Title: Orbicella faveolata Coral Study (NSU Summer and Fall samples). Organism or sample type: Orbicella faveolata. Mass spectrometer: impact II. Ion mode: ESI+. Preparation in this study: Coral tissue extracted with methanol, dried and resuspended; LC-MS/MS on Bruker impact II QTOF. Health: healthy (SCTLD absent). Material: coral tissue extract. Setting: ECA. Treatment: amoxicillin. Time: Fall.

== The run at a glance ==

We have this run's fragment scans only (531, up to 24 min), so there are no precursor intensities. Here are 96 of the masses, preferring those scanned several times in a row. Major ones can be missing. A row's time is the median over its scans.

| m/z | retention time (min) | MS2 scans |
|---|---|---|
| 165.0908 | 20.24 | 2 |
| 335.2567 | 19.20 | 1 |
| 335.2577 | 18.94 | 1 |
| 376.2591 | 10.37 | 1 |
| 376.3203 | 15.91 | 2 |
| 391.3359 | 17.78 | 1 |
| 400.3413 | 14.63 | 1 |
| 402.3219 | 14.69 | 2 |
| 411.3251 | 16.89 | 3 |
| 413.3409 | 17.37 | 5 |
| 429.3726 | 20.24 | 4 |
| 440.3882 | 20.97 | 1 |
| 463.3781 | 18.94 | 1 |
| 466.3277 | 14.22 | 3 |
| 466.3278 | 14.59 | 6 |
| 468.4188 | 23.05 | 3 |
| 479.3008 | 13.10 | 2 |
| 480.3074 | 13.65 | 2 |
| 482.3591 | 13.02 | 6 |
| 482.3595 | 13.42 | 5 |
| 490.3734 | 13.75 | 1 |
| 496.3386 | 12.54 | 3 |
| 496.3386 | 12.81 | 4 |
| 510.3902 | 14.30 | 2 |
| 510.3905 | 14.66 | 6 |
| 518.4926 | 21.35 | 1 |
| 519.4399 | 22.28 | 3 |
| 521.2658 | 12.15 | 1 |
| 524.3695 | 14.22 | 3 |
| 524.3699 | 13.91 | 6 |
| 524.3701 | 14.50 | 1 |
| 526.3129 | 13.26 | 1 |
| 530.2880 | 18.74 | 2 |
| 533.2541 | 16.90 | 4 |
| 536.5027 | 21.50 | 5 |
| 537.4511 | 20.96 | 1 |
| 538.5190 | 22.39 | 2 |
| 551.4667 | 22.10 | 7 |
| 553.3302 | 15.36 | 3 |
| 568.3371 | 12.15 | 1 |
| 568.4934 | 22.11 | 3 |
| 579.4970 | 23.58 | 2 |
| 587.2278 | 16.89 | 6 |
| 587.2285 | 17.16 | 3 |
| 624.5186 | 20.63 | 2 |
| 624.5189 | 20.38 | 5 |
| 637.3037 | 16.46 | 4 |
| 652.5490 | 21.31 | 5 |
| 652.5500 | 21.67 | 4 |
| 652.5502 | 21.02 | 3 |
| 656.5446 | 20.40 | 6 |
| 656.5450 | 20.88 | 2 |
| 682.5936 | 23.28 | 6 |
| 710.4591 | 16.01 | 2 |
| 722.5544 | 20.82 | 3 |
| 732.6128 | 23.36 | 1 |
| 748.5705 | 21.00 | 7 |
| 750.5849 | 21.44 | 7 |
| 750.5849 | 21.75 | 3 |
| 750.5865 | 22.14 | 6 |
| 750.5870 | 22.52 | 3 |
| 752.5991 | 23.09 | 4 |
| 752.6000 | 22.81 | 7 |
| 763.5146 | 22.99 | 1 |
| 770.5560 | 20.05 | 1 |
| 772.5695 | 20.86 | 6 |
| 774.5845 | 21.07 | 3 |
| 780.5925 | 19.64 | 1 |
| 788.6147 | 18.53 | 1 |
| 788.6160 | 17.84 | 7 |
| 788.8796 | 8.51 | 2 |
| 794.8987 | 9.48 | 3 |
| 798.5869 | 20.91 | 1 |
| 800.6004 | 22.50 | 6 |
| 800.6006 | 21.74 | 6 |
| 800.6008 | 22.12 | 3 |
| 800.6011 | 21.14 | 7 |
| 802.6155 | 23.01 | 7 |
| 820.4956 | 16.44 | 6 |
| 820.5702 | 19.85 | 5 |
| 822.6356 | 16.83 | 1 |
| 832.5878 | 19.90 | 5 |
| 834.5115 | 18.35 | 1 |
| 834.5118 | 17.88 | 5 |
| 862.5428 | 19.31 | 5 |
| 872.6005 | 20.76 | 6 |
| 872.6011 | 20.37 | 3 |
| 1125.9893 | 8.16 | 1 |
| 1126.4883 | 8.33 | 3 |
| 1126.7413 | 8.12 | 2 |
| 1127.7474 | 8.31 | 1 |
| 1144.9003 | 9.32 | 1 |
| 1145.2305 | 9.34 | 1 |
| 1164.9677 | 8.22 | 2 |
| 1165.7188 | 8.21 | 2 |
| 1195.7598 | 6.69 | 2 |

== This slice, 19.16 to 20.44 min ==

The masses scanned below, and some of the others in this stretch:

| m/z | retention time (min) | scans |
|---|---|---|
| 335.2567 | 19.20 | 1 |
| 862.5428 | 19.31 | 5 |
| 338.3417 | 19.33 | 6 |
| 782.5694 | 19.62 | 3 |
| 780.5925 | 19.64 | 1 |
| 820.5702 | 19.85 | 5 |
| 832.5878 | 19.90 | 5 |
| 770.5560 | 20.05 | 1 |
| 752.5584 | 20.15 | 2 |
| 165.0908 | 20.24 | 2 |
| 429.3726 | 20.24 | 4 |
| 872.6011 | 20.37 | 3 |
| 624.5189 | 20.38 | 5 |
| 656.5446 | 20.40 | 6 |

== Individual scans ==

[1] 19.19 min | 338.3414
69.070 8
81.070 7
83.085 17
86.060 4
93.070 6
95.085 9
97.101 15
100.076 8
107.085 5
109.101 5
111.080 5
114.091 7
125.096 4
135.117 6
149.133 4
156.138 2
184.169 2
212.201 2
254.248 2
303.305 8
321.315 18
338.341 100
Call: Likely formula C22H43NO ([M+H]+, ion C22H44NO+). (p = 0.94).
Peak assignments:
  338.341 = C22H44NO+ precursor
  321.315 = C22H41O+ loss of NH3
  303.305 = C22H39+ loss of H2O + NH3
  254.248 = C16H32NO+ loss of C6H12
  212.201 = C13H26NO+
  184.169 = C11H22NO+
  156.138 = C9H18NO+
  149.133 = C11H17+
  135.117 = C10H15+
  125.096 = C8H13O+
  114.091 = C6H12NO+
  111.080 = C7H11O+
  109.101 = C8H13+
  107.085 = C8H11+
  100.076 = C5H10NO+
  97.101 = C7H13+
  95.085 = C7H11+
  93.070 = C7H9+
  86.060 = C4H8NO+
  83.085 = C6H11+
  81.070 = C6H9+
  69.070 = C5H9+

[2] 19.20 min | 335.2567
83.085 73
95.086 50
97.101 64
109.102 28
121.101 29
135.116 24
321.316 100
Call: Composition C21H35O3+; not identified further. This scan alone may not settle the call. (p = 0.92).
Peak assignments:
  135.116 = C10H15+
  121.101 = C9H13+
  97.101 = C7H13+
  95.086 = C7H11+
  83.085 = C6H11+

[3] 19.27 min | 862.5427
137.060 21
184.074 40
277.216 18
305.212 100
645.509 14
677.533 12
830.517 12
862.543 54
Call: Tentative composition C44H81NO13P+. (p = 0.52).
Peak assignments:
  862.543 = C44H81NO13P+ precursor
  830.517 = C43H77NO12P+ loss of CH4O
  677.533 = C41H73O7+
  305.212 = C19H29O3+
  277.216 = C18H29O2+
  137.060 = C8H9O2+
Ranked candidates for C44H80NO13P [M+H]+:
  CCCCCCCCCCCCCCCCCC(=O)OCC(COP(=O)(O)OCC(N)C(=O)O)OC(=O)CCCCCCC1C(O)CC(=O)C1C=CC(O)CCCCC, p=7%
  CCCCCCCCCCCCCCCCCC(=O)OC(COC(=O)CCCCCCC1C(=O)CC(O)C1C=CC(O)CCCCC)COP(=O)(O)OCC(N)C(=O)O, p=5%
  none of these, p=88%

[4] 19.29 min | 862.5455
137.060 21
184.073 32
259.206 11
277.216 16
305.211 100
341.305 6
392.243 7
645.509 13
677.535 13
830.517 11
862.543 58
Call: Tentative composition C44H81NO13P+. (p = 0.52).
Peak assignments:
  862.543 = C44H81NO13P+ precursor
  830.517 = C43H77NO12P+ loss of CH4O
  677.535 = C41H73O7+
  645.509 = C40H69O6+
  392.243 = C22H34NO5+
  341.305 = C21H41O3+
  305.211 = C19H29O3+
  277.216 = C18H29O2+
  259.206 = C18H27O+
  137.060 = C8H9O2+
Ranked candidates for C44H80NO13P [M+H]+:
  CCCCCCCCCCCCCCCCCC(=O)OCC(COP(=O)(O)OCC(N)C(=O)O)OC(=O)CCCCCCC1C(O)CC(=O)C1C=CC(O)CCCCC, p=7%
  CCCCCCCCCCCCCCCCCC(=O)OC(COC(=O)CCCCCCC1C(=O)CC(O)C1C=CC(O)CCCCC)COP(=O)(O)OCC(N)C(=O)O, p=5%
  none of these, p=88%

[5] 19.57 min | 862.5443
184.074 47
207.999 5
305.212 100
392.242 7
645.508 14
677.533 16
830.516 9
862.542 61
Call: Tentative composition C44H81NO13P+. (p = 0.52).
Peak assignments:
  862.542 = C44H81NO13P+ precursor
  830.516 = C43H77NO12P+ loss of CH4O
  677.533 = C41H73O7+
  645.508 = C40H69O6+
  392.242 = C22H34NO5+
  305.212 = C19H29O3+
  207.999 = C5H7NO6P+
Ranked candidates for C44H80NO13P [M+H]+:
  CCCCCCCCCCCCCCCCCC(=O)OCC(COP(=O)(O)OCC(N)C(=O)O)OC(=O)CCCCCCC1C(O)CC(=O)C1C=CC(O)CCCCC, p=7%
  CCCCCCCCCCCCCCCCCC(=O)OC(COC(=O)CCCCCCC1C(=O)CC(O)C1C=CC(O)CCCCC)COP(=O)(O)OCC(N)C(=O)O, p=5%
  none of these, p=88%

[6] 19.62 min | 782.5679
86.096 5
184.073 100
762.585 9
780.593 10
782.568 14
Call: Likely formula C44H80NO8P ([M+H]+, ion C44H81NO8P+). (p = 0.94).
Peak assignments:
  782.568 = C44H81NO8P+ precursor
  86.096 = C5H12N+

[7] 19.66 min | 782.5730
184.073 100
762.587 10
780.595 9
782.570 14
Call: Likely formula C44H80NO8P ([M+H]+, ion C44H81NO8P+). This scan alone may not settle the call. (p = 0.82)

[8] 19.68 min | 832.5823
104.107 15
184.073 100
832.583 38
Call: Likely formula C48H82NO8P ([M+H]+, ion C48H83NO8P+). (p = 0.81). Likely class: Glycerophospholipids.
Peak assignments:
  832.583 = C48H83NO8P+ precursor
  104.107 = C5H14NO+

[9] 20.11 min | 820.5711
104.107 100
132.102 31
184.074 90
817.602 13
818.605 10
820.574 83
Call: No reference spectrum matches. Formula: undetermined. Small ions: 132.102 C6H14NO2+, 104.107 C5H14NO+.

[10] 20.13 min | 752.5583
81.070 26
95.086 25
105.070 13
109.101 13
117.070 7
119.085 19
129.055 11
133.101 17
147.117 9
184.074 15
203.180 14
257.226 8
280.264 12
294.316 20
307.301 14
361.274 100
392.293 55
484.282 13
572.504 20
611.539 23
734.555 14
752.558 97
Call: Tentative composition C43H79NO7P+. (p = 0.71).
Peak assignments:
  752.558 = C43H79NO7P+ precursor
  611.539 = C41H71O3+
  572.504 = C37H66NO3+
  484.282 = C25H43NO6P+
  361.274 = C23H37O3+
  294.316 = C20H40N+
  257.226 = C19H29+
  203.180 = C15H23+
  147.117 = C11H15+
  133.101 = C10H13+
  119.085 = C9H11+
  117.070 = C9H9+
  109.101 = C8H13+
  105.070 = C8H9+
  95.086 = C7H11+
  81.070 = C6H9+

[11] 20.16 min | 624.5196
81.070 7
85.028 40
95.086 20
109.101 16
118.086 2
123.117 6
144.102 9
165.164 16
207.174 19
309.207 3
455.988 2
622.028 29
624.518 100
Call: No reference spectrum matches. Formula: undetermined. Small ions: 165.164 C12H21+, 144.102 C7H14NO2+, 123.117 C9H15+, 118.086 C5H12NO2+, 109.101 C8H13+, 95.086 C7H11+, 85.028 C4H5O2+, 81.070 C6H9+.

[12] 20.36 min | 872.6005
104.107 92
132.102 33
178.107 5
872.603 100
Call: Tentative composition C54H82NO8+.
Peak assignments:
  872.603 = C54H82NO8+ precursor
  178.107 = C7H16NO4+
  132.102 = C6H14NO2+
  104.107 = C5H14NO+

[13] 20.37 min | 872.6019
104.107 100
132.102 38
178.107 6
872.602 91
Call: Tentative composition C54H82NO8+.
Peak assignments:
  872.602 = C54H82NO8+ precursor
  178.107 = C7H16NO4+
  132.102 = C6H14NO2+
  104.107 = C5H14NO+

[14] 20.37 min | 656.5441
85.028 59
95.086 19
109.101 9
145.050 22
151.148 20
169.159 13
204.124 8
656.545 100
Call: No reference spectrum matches. Formula: undetermined. Small ions: 169.159 C11H21O+, 151.148 C11H19+, 109.101 C8H13+, 95.086 C7H11+, 85.028 C4H5O2+.

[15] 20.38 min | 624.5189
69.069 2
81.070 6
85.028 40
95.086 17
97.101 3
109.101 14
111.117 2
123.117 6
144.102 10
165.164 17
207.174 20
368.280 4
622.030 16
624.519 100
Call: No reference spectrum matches. Tentative formulas, best first: C37H70NO6+ 0.74. If C37H70NO6+: peaks explained: 368.280 C21H38NO4+, 207.174 C14H23O+, 165.164 C12H21+, 123.117 C9H15+, 111.117 C8H15+, 109.101 C8H13+, 97.101 C7H13+, 95.086 C7H11+, 85.028 C4H5O2+, 81.070 C6H9+, 69.069 C5H9+.

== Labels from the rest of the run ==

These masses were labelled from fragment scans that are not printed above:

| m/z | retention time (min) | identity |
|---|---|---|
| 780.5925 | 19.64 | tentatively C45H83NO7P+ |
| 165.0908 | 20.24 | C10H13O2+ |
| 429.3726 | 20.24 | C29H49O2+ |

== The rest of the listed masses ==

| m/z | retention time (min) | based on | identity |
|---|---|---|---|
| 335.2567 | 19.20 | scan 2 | probably C21H35O3+ |
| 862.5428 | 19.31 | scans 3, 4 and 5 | tentatively C44H81NO13P+ |
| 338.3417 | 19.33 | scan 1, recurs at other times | probably C22H43NO [M+H]+ (perhaps background, or a peak's tail) |
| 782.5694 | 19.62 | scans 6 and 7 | probably C44H80NO8P [M+H]+ |
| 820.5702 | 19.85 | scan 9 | not assigned |
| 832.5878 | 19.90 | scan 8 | probably C48H82NO8P [M+H]+ |
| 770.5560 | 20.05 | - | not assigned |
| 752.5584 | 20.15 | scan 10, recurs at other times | tentatively C43H79NO7P+ (perhaps background, or a peak's tail) |
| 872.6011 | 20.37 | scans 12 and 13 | tentatively C54H82NO8+ |
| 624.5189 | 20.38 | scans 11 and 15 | not assigned |
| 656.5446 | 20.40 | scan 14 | not assigned |